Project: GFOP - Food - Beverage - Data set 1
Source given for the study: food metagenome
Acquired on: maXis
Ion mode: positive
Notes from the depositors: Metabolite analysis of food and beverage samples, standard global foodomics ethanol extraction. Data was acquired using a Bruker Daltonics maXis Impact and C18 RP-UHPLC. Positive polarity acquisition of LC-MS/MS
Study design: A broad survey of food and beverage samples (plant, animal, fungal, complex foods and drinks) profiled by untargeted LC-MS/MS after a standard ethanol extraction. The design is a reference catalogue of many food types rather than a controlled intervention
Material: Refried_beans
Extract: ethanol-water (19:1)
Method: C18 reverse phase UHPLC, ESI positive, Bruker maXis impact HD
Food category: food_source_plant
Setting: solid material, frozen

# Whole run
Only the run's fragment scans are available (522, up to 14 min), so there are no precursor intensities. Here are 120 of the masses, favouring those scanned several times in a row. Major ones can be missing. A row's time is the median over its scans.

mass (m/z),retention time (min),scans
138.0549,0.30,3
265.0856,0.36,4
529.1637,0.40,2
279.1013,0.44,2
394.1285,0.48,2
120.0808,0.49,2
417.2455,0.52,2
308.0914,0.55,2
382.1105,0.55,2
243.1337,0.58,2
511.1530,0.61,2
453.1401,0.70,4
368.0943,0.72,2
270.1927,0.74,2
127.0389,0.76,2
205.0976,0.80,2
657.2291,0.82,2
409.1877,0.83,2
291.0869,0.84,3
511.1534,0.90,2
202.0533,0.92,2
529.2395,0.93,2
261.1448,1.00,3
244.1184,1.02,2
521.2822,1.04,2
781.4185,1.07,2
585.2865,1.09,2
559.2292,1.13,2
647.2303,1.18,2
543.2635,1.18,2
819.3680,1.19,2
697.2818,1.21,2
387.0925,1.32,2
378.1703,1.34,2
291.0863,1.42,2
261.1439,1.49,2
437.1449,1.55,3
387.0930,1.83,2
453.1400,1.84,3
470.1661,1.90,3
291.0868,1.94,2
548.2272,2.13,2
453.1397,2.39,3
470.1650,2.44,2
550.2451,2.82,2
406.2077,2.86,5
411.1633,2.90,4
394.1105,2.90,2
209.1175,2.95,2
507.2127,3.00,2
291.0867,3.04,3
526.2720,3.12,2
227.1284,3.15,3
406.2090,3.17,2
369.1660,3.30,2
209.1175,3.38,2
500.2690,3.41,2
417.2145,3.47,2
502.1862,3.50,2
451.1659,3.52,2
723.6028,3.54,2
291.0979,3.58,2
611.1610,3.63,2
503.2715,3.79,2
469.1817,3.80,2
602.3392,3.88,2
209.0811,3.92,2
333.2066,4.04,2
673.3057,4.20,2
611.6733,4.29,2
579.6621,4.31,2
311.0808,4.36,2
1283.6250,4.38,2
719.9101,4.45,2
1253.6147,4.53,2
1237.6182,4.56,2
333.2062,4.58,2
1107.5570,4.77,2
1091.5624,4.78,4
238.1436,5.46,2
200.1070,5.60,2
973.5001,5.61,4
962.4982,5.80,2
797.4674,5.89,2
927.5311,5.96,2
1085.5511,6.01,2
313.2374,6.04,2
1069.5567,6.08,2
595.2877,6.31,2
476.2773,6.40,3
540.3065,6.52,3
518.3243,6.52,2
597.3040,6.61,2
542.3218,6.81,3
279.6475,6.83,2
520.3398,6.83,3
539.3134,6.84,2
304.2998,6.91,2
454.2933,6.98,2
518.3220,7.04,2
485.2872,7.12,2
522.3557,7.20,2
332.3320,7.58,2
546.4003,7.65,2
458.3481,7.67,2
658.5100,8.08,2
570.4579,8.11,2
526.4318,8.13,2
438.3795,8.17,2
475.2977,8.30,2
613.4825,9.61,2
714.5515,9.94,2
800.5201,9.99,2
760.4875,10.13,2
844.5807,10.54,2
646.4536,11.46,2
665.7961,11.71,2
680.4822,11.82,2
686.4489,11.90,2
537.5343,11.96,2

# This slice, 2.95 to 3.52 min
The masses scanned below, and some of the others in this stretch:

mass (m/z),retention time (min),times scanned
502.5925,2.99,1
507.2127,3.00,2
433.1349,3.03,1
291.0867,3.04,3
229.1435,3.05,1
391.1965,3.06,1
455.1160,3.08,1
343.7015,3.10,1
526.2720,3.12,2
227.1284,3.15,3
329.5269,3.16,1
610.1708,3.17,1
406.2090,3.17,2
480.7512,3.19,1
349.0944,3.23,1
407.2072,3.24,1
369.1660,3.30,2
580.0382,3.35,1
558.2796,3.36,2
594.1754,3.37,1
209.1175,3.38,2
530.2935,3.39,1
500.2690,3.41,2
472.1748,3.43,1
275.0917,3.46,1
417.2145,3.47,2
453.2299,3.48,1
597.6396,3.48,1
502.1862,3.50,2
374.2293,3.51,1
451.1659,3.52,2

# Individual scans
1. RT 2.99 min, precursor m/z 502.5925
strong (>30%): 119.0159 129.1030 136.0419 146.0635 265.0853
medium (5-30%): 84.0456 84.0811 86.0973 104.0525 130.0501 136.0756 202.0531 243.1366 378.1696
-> Fragments with one fitting formula: 136.0756 C8H10NO+, 130.0501 C5H8NO3+, 84.0811 C5H10N+.

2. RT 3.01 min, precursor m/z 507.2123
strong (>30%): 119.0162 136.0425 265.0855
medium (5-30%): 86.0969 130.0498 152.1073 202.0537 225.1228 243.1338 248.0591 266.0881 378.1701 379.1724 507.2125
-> Ion C20H35N4O9S+, likely [M+H]+ of C20H34N4O9S; structure open. Class: Carboxylic acids and derivatives.
Chance of each structure for C20H34N4O9S [M+H]+:
  CSCC(NC(=O)CCC(NC(=O)C(CC(C)C)NC(=O)CCC(N)C(=O)O)C(=O)O)C(=O)O (in silico), p=0.18
  other, p=0.82
Fragment ions:
  86.0969 = C5H12N+
  119.0162 = C4H7O2S+
  130.0498 = C5H8NO3+
  136.0425 = C4H10NO2S+
  152.1073 = C9H14NO+
  202.0537 = C8H12NO3S+
  225.1228 = C11H17N2O3+
  243.1338 = C11H19N2O4+
  248.0591 = C9H14NO5S+
  378.1701 = C15H28N3O6S+
  507.2125 = C20H35N4O9S+ precursor

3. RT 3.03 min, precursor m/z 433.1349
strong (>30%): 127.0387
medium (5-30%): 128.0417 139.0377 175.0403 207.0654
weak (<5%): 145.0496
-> Ion C18H25O12+, likely [M+H]+ of C18H24O12; structure open. Class: Saccharolipids.
Fragment ions:
  127.0387 = C6H7O3+
  145.0496 = C6H9O4+
  207.0654 = C11H11O4+

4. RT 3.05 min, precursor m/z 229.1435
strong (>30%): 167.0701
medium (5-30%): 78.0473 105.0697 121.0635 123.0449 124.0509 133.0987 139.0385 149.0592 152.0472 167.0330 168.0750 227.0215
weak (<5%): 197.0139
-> Ion C12H21O4+, likely [M+H]+ of C12H20O4; structure open.
Fragment ions:
  105.0697 = C8H9+
  123.0449 = C7H7O2+
  149.0592 = C9H9O2+
  167.0701 = C9H11O3+

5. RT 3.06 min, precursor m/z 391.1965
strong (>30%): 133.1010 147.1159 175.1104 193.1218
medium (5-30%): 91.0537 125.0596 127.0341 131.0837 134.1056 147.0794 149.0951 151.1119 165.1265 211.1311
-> Fragments with one fitting formula: 151.1119 C10H15O+, 133.1010 C10H13+, 125.0596 C7H9O2+, 91.0537 C7H7+.

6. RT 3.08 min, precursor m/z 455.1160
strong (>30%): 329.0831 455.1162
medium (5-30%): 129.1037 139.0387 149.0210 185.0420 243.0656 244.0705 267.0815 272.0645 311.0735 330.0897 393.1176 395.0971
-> Comes out with scan 3, and the two masses fit one molecule, C18H24O12, as [M+H]+ there and [M+Na]+ here. Without that clue: Fragments with one fitting formula: 139.0387 C7H7O3+. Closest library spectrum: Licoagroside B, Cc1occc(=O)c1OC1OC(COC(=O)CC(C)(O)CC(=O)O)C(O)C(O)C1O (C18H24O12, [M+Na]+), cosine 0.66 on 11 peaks; too weak to name it.

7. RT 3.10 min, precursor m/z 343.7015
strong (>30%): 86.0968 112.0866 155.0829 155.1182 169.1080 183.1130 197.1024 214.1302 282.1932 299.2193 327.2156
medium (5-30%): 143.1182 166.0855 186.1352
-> Fragments with one fitting formula: 143.1182 C7H15N2O+, 112.0866 C5H10N3+, 86.0968 C5H12N+.

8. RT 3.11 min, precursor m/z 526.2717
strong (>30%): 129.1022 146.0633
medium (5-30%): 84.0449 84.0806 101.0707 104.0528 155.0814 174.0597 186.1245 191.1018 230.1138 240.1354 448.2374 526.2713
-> Fragments with one fitting formula: 155.0814 C7H11N2O2+, 129.1022 C6H13N2O+, 101.0707 C4H9N2O+, 84.0806 C5H10N+, 84.0449 C4H6NO+.

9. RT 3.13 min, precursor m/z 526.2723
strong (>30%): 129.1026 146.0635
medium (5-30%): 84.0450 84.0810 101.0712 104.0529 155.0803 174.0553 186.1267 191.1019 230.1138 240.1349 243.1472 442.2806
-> Fragments with one fitting formula: 129.1026 C6H13N2O+, 101.0712 C4H9N2O+, 84.0810 C5H10N+, 84.0450 C4H6NO+.

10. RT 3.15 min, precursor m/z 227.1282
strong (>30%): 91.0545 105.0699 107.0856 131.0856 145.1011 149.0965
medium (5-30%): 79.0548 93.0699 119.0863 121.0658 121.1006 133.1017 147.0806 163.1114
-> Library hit: 12-hydroxyjasmonic acid; C12H18O4; [M+H]+; O=C(O)CC1CCC(=O)C1CC=CCCO.
Fragment ions:
  79.0548 = C6H7+
  91.0545 = C7H7+
  93.0699 = C7H9+
  105.0699 = C8H9+
  107.0856 = C8H11+
  119.0863 = C9H11+
  121.1006 = C9H13+
  131.0856 = C10H11+
  145.1011 = C11H13+
  147.0806 = C10H11O+
  149.0965 = C10H13O+ loss of C2H6O3
  163.1114 = C11H15O+ loss of CH2O2 + H2O

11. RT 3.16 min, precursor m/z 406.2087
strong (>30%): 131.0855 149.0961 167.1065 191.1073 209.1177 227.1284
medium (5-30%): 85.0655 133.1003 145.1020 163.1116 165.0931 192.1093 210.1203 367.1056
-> C18H28O9, [M+NH4]+: 12:4+3O fatty acyl hexoside or an isomer (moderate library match). C(C(=O)O)C1CCC(=O)C1CC=CCCOC1OC(CO)C(O)C(O)C1O.
Fragment ions:
  85.0655 = C5H9O+
  131.0855 = C10H11+
  145.1020 = C11H13+
  149.0961 = C10H13O+
  163.1116 = C11H15O+
  167.1065 = C10H15O2+
  191.1073 = C12H15O2+
  209.1177 = C12H17O3+
  227.1284 = C12H19O4+

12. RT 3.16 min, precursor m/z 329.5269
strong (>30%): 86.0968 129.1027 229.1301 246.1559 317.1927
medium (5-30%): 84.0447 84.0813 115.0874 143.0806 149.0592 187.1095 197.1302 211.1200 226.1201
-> Fragments with one fitting formula: 129.1027 C6H13N2O+, 86.0968 C5H12N+, 84.0813 C5H10N+, 84.0447 C4H6NO+.

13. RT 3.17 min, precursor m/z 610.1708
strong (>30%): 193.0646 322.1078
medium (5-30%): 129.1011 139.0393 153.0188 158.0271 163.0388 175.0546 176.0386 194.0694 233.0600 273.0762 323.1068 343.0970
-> Fragments with one fitting formula: 139.0393 C7H7O3+.

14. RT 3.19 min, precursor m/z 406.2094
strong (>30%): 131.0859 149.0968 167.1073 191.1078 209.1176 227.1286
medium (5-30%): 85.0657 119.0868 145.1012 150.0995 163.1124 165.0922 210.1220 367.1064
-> Likely 12:4+3O fatty acyl hexoside, O=C(O)CC1CCC(=O)C1CC=CCCOC1OC(CO)C(O)C(O)C1O or a close isomer (C18H28O9, [M+NH4]+).
Chance of each structure for C18H28O9 [M+NH4]+:
  12:4+3O fatty acyl hexoside, O=C(O)CC1CCC(=O)C1CC=CCCOC1OC(CO)C(O)C(O)C1O, p=0.33
  beta-Glucopyranosyl-11-hydroxyjasmonic acid, CC(C=CCC1C(=O)CCC1CC(=O)O)OC1OC(CO)C(O)C(O)C1O, p=0.09
  O=C(O)CC1CCC(=O)C1CC=CCCOC1C(CO)OC(O)C(O)C1O, p=0.06
  CC(C=CCC1C(=O)CCC1CC(=O)O)OC1(O)C(CO)OCC(O)C1O, p=0.03
  other, p=0.49
Fragment ions:
  85.0657 = C5H9O+
  131.0859 = C10H11+
  145.1012 = C11H13+
  149.0968 = C10H13O+
  163.1124 = C11H15O+
  167.1073 = C10H15O2+
  209.1176 = C12H17O3+
  227.1286 = C12H19O4+

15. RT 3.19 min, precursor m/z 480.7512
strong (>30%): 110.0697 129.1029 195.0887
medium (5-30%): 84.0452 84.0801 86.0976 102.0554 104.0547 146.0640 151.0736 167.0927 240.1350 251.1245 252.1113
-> Fragments with one fitting formula: 167.0927 C7H11N4O+, 129.1029 C6H13N2O+, 102.0554 C4H8NO2+.

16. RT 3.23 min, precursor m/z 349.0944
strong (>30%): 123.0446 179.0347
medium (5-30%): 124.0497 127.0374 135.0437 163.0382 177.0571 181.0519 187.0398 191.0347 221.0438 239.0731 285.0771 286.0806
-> Losses from the precursor: CH2O2 + H2O to 285.0771. Fragments with one fitting formula: 123.0446 C7H7O2+.

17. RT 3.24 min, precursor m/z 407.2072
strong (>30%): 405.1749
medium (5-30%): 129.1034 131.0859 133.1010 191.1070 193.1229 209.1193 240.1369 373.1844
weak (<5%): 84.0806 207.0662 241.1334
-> Fragments with one fitting formula: 133.1010 C10H13+, 131.0859 C10H11+.

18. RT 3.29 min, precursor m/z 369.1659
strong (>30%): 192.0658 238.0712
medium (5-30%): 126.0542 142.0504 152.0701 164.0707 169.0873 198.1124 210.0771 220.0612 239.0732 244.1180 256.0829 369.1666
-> Ion C17H25N2O7+, likely [M+H]+ of C17H24N2O7; structure open. Class: Carboxylic acids and derivatives.
Fragment ions:
  126.0542 = C6H8NO2+
  142.0504 = C6H8NO3+
  152.0701 = C8H10NO2+
  164.0707 = C9H10NO2+
  192.0658 = C10H10NO3+
  198.1124 = C10H16NO3+
  210.0771 = C10H12NO4+
  220.0612 = C11H10NO4+
  238.0712 = C11H12NO5+
  244.1180 = C11H18NO5+
  369.1666 = C17H25N2O7+ precursor

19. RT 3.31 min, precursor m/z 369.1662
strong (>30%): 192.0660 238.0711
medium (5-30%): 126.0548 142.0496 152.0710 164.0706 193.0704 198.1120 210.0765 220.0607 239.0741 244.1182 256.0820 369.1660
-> Ion C17H25N2O7+, likely [M+H]+ of C17H24N2O7; structure open. Class: Carboxylic acids and derivatives.
Fragment ions:
  126.0548 = C6H8NO2+
  142.0496 = C6H8NO3+
  152.0710 = C8H10NO2+
  164.0706 = C9H10NO2+
  192.0660 = C10H10NO3+
  198.1120 = C10H16NO3+
  210.0765 = C10H12NO4+
  220.0607 = C11H10NO4+
  238.0711 = C11H12NO5+
  244.1182 = C11H18NO5+
  256.0820 = C11H14NO6+
  369.1660 = C17H25N2O7+ precursor

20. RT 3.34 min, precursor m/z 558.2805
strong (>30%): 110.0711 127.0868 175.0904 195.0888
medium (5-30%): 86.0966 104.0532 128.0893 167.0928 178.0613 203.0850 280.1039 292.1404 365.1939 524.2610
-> Fragments with one fitting formula: 167.0928 C7H11N4O+, 127.0868 C6H11N2O+, 110.0711 C5H8N3+, 86.0966 C5H12N+.

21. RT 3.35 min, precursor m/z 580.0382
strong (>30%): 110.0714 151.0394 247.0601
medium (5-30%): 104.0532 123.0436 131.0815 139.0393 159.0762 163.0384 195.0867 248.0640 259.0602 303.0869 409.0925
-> Fragments with one fitting formula: 159.0762 C6H11N2O3+, 139.0393 C7H7O3+, 131.0815 C5H11N2O2+, 110.0714 C5H8N3+.

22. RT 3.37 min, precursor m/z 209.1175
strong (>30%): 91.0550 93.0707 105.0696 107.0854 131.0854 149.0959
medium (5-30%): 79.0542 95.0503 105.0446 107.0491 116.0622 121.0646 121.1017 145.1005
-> Composition C12H17O3+; not identified further.
Fragment ions:
  79.0542 = C6H7+
  91.0550 = C7H7+
  93.0707 = C7H9+
  105.0696 = C8H9+
  107.0491 = C7H7O+
  107.0854 = C8H11+
  116.0622 = C9H8+•
  121.0646 = C8H9O+ loss of C4H8O2
  121.1017 = C9H13+ loss of C3H4O3
  131.0854 = C10H11+ loss of C2H6O3
  145.1005 = C11H13+ loss of CH2O2 + H2O
  149.0959 = C10H13O+ loss of C2H4O2

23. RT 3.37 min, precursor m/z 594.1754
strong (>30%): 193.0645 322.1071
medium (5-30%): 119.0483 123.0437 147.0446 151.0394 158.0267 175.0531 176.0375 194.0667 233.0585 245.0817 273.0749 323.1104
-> Formula candidates: C26H32N3O11S+ 0.17.

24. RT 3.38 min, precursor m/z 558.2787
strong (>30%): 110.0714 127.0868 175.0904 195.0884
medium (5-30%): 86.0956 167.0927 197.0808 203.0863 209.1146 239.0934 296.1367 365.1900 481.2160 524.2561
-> Fragments with one fitting formula: 167.0927 C7H11N4O+, 127.0868 C6H11N2O+, 110.0714 C5H8N3+.

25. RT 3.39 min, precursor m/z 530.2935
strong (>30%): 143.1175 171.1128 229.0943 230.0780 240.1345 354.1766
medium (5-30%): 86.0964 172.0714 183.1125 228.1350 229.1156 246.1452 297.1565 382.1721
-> Tentative composition C22H40N7O8+.
Fragment ions:
  86.0964 = C5H12N+
  143.1175 = C7H15N2O+
  171.1128 = C8H15N2O2+
  172.0714 = C6H10N3O3+
  183.1125 = C9H15N2O2+
  228.1350 = C10H18N3O3+
  229.0943 = C10H15NO5+•
  240.1345 = C11H18N3O3+
  246.1452 = C10H20N3O4+
  297.1565 = C13H21N4O4+
  354.1766 = C15H24N5O5+
  382.1721 = C16H24N5O6+

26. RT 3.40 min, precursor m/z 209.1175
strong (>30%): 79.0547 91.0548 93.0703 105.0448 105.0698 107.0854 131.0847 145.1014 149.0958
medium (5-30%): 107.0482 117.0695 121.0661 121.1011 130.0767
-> Losses from the precursor: C2H4O2 to 149.0958, CH2O2 + H2O to 145.1014. Fragments with one fitting formula: 145.1014 C11H13+, 121.1011 C9H13+, 117.0695 C9H9+, 107.0854 C8H11+, 105.0698 C8H9+, 93.0703 C7H9+, 91.0548 C7H7+, 79.0547 C6H7+.

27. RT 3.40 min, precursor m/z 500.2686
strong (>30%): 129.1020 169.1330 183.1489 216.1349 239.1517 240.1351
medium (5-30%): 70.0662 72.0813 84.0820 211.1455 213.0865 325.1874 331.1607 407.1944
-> Fragments with one fitting formula: 129.1020 C6H13N2O+, 72.0813 C4H10N+.

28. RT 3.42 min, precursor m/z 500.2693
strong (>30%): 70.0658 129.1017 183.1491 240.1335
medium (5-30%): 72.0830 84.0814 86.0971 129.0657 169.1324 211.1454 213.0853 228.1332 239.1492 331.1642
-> Fragments with one fitting formula: 129.0657 C5H9N2O2+, 86.0971 C5H12N+, 84.0814 C5H10N+, 70.0658 C4H8N+.

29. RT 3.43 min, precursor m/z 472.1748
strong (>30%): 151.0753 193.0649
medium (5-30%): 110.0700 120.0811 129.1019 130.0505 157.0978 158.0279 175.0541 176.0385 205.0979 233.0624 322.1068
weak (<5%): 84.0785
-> Fragments with one fitting formula: 157.0978 C7H13N2O2+, 130.0505 C5H8NO3+, 120.0811 C8H10N+.

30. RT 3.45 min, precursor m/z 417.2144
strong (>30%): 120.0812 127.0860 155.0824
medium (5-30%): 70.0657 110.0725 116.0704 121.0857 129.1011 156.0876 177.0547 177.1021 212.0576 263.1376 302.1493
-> Ion C21H29N4O5+, likely [M+H]+ of C21H28N4O5; structure open. Class: Polypeptides.
Chance of each structure for C21H28N4O5 [M+H]+:
  NCC(=O)N1CCCC1C(=O)NC(Cc1ccccc1)C(=O)N1CCCC1C(=O)O (in silico), p=0.21
  other, p=0.79
Fragment ions:
  70.0657 = C4H8N+
  116.0704 = C5H10NO2+
  120.0812 = C8H10N+
  127.0860 = C6H11N2O+
  155.0824 = C7H11N2O2+
  177.0547 = C10H9O3+
  177.1021 = C10H13N2O+
  302.1493 = C16H20N3O3+

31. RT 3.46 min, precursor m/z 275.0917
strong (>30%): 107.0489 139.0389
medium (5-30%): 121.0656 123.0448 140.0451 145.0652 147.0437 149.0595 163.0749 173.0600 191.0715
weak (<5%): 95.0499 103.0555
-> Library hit: Afzelechin; C15H14O5; [M+H]+; Oc1ccc(C2Oc3cc(O)cc(O)c3CC2O)cc1.
Fragment ions:
  95.0499 = C6H7O+
  107.0489 = C7H7O+ hydroxybenzyl
  121.0656 = C8H9O+
  123.0448 = C7H7O2+
  139.0389 = C7H7O3+
  145.0652 = C10H9O+
  147.0437 = C9H7O2+
  149.0595 = C9H9O2+
  163.0749 = C10H11O2+
  173.0600 = C11H9O2+

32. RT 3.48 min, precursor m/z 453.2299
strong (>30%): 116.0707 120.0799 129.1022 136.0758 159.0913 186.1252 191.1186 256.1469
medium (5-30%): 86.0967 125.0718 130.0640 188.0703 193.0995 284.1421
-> Fragments with one fitting formula: 159.0913 C10H11N2+, 136.0758 C8H10NO+, 129.1022 C6H13N2O+, 116.0707 C5H10NO2+, 86.0967 C5H12N+.

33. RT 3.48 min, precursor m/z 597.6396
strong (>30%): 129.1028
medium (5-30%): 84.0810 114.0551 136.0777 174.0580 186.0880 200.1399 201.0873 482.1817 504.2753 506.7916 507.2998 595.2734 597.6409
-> Fragments with one fitting formula: 129.1028 C6H13N2O+, 114.0551 C5H8NO2+, 84.0810 C5H10N+.

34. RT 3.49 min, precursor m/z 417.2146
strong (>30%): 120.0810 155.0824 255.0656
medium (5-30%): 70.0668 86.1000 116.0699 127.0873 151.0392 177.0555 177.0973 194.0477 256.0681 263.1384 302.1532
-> Ion C21H29N4O5+, likely [M+H]+ of C21H28N4O5; structure open. This scan alone may not settle the call.
Chance of each structure for C21H28N4O5 [M+H]+:
  NCC(=O)N1CCCC1C(=O)NC(Cc1ccccc1)C(=O)N1CCCC1C(=O)O (in silico), p=0.17
  other, p=0.83
Fragment ions:
  116.0699 = C5H10NO2+
  120.0810 = C8H10N+
  127.0873 = C6H11N2O+
  151.0392 = C8H7O3+
  155.0824 = C7H11N2O2+
  177.0555 = C10H9O3+
  255.0656 = C15H11O4+
  263.1384 = C14H19N2O3+
  302.1532 = C19H18N4+•

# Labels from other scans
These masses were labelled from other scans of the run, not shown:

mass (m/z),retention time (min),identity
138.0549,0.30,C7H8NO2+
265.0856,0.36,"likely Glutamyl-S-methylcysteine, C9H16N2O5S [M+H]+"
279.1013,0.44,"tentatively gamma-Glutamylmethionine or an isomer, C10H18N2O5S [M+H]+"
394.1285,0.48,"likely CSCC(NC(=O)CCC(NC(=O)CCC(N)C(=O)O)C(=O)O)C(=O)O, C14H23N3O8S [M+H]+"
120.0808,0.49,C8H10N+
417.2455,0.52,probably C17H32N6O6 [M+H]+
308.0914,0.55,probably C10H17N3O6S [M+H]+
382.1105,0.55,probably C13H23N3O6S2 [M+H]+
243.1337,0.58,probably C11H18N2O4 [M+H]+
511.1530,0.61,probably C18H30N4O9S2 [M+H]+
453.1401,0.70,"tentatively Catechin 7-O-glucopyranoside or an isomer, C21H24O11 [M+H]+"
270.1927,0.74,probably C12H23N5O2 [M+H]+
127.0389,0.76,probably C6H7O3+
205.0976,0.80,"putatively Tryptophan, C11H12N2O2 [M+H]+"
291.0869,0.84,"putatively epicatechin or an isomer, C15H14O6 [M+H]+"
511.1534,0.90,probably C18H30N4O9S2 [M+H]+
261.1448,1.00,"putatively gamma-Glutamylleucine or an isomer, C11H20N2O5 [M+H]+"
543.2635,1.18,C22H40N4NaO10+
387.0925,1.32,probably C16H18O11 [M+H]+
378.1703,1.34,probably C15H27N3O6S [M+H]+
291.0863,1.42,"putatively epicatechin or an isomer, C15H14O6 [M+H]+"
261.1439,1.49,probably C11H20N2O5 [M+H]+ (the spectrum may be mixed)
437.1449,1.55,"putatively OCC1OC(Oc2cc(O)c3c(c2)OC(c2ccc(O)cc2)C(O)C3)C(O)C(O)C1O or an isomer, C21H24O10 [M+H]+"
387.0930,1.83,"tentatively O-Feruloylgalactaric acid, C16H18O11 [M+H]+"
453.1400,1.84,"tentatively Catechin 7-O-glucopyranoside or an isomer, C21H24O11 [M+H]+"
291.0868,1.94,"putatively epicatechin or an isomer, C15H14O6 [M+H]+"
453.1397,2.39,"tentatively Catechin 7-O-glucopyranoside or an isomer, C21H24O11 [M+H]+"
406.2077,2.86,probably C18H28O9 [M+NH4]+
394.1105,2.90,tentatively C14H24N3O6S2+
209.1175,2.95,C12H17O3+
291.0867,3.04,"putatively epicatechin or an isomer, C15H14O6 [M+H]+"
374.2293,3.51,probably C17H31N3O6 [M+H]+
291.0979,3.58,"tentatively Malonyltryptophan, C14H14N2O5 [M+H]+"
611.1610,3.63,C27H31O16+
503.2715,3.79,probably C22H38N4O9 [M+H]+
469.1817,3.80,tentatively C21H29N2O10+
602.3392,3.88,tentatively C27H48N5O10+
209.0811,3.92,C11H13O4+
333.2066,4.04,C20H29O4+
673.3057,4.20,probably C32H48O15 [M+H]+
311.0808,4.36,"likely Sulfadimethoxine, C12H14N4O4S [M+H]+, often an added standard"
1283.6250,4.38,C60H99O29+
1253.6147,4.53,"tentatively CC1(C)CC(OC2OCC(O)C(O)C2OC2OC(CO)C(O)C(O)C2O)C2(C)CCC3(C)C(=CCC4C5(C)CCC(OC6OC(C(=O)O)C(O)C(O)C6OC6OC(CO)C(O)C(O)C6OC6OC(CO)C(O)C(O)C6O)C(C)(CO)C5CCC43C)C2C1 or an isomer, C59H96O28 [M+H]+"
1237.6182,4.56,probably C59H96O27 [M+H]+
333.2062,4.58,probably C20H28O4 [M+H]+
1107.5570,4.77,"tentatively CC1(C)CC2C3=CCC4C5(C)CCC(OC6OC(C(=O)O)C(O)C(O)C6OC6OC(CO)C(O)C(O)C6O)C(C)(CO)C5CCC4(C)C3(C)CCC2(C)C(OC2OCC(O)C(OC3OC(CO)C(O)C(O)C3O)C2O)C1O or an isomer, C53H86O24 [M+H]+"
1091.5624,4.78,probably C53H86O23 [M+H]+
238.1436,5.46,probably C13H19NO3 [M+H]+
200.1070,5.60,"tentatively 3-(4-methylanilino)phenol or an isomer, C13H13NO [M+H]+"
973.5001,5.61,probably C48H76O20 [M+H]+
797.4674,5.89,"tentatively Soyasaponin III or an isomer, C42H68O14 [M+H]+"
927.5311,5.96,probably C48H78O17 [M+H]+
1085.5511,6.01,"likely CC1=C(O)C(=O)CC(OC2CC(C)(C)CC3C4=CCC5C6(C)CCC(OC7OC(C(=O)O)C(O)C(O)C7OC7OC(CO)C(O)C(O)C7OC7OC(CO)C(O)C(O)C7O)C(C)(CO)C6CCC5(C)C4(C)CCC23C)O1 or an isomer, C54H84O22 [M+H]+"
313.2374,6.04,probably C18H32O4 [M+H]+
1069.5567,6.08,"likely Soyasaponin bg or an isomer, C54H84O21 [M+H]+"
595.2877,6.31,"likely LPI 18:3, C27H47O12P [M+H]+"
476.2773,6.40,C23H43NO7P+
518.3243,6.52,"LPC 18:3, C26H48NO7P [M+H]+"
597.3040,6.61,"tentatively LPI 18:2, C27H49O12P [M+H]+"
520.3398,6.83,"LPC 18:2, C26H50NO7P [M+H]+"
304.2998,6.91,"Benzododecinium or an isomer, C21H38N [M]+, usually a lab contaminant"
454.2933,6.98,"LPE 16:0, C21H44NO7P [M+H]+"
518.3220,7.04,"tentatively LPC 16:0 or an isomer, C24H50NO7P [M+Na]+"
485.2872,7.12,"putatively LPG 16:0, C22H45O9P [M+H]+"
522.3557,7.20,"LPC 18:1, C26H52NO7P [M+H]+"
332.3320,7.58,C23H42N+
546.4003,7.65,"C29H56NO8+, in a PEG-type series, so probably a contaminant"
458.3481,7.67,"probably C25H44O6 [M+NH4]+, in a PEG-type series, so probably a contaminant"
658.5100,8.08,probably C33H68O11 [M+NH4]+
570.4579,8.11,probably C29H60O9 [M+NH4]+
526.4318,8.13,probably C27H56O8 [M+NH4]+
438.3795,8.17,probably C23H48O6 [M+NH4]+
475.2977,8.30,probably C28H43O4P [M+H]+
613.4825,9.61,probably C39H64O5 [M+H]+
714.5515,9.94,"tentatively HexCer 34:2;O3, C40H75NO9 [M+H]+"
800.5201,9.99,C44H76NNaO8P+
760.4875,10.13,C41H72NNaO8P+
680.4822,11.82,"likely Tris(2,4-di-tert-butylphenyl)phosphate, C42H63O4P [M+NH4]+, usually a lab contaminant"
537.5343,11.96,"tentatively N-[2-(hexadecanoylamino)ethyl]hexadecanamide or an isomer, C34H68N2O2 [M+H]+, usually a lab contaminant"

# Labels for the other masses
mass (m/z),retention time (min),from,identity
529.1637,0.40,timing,probably [2M+H]+ of the molecule that gives 265.0856 (likely Glutamyl-S-methylcysteine)
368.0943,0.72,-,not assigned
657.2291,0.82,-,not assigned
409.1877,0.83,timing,probably [2M+H]+ of the molecule that gives 205.0976 (putatively Tryptophan)
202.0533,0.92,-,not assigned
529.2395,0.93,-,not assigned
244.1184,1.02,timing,probably [M+H-NH3]+ of the molecule that gives 261.1448 (putatively gamma-Glutamylleucine or an isomer)
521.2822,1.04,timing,probably [2M+H]+ of the molecule that gives 261.1448 (putatively gamma-Glutamylleucine or an isomer)
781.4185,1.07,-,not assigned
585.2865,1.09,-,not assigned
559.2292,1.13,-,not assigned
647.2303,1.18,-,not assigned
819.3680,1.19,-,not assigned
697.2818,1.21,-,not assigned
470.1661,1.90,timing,probably [M+NH4]+ of the molecule that gives 453.1400 (tentatively Catechin 7-O-glucopyranoside or an isomer)
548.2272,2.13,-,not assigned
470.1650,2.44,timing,probably [M+NH4]+ of the molecule that gives 453.1397 (tentatively Catechin 7-O-glucopyranoside or an isomer)
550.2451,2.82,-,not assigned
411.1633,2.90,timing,probably [M+Na]+ of the molecule that gives 406.2077 (C18H28O9)
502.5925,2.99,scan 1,not assigned
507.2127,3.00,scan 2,probably C20H34N4O9S [M+H]+
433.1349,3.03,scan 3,probably C18H24O12 [M+H]+
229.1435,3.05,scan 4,probably C12H20O4 [M+H]+
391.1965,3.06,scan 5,not assigned
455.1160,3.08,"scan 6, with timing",probably [M+Na]+ of the molecule that gives 433.1349 (C18H24O12)
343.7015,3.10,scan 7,not assigned
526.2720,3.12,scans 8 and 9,not assigned
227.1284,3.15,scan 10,"putatively 12-hydroxyjasmonic acid, C12H18O4 [M+H]+"
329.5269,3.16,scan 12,not assigned
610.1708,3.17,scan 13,not assigned
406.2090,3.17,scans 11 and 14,"likely 12:4+3O fatty acyl hexoside or an isomer, C18H28O9 [M+NH4]+"
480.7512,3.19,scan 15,not assigned
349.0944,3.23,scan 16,not assigned
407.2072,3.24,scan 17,not assigned
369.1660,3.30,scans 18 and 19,probably C17H24N2O7 [M+H]+
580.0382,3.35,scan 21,not assigned
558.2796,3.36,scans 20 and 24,not assigned
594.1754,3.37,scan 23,not assigned
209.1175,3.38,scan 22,C12H17O3+
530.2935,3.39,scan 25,tentatively C22H40N7O8+
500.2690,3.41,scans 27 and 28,not assigned
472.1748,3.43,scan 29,not assigned
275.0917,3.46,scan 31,"putatively Afzelechin, C15H14O5 [M+H]+"
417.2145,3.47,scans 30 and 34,probably C21H28N4O5 [M+H]+
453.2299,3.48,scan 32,not assigned
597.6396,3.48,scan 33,not assigned
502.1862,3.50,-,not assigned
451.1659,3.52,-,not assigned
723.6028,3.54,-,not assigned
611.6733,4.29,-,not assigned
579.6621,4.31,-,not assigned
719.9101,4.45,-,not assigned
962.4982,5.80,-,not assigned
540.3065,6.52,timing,probably [M+Na]+ of the molecule that gives 518.3243 (LPC 18:3)
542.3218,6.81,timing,probably [M+Na]+ of the molecule that gives 520.3398 (LPC 18:2)
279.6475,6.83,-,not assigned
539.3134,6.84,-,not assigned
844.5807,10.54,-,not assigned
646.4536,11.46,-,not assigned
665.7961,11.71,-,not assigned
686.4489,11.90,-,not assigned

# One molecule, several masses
- At 0.36 min, 2 masses probably come from one molecule, likely Glutamyl-S-methylcysteine (C9H16N2O5S): 265.0856 [M+H]+ and 529.1637 [2M+H]+.
- At 0.80 min, 2 masses probably come from one molecule, putatively Tryptophan (C11H12N2O2): 205.0976 [M+H]+ and 409.1877 [2M+H]+.
- At 1.00 min, 3 masses probably come from one molecule, putatively gamma-Glutamylleucine or an isomer (C11H20N2O5): 261.1448 [M+H]+, 521.2822 [2M+H]+ and 244.1184 [M+H-NH3]+.
- At 1.84 min, 2 masses probably come from one molecule, tentatively Catechin 7-O-glucopyranoside or an isomer (C21H24O11): 453.1400 [M+H]+ and 470.1661 [M+NH4]+.
- At 2.39 min, 2 masses probably come from one molecule, tentatively Catechin 7-O-glucopyranoside or an isomer (C21H24O11): 453.1397 [M+H]+ and 470.1650 [M+NH4]+.
- At 2.86 min, 2 masses probably come from one molecule, C18H28O9: 406.2077 [M+NH4]+ and 411.1633 [M+Na]+.
- At 3.03 min, 2 masses probably come from one molecule, C18H24O12: 433.1349 [M+H]+ and 455.1160 [M+Na]+.
- At 6.52 min, 2 masses probably come from one molecule, LPC 18:3 (C26H48NO7P): 518.3243 [M+H]+ and 540.3065 [M+Na]+.
- At 6.83 min, 2 masses probably come from one molecule, LPC 18:2 (C26H50NO7P): 520.3398 [M+H]+ and 542.3218 [M+Na]+.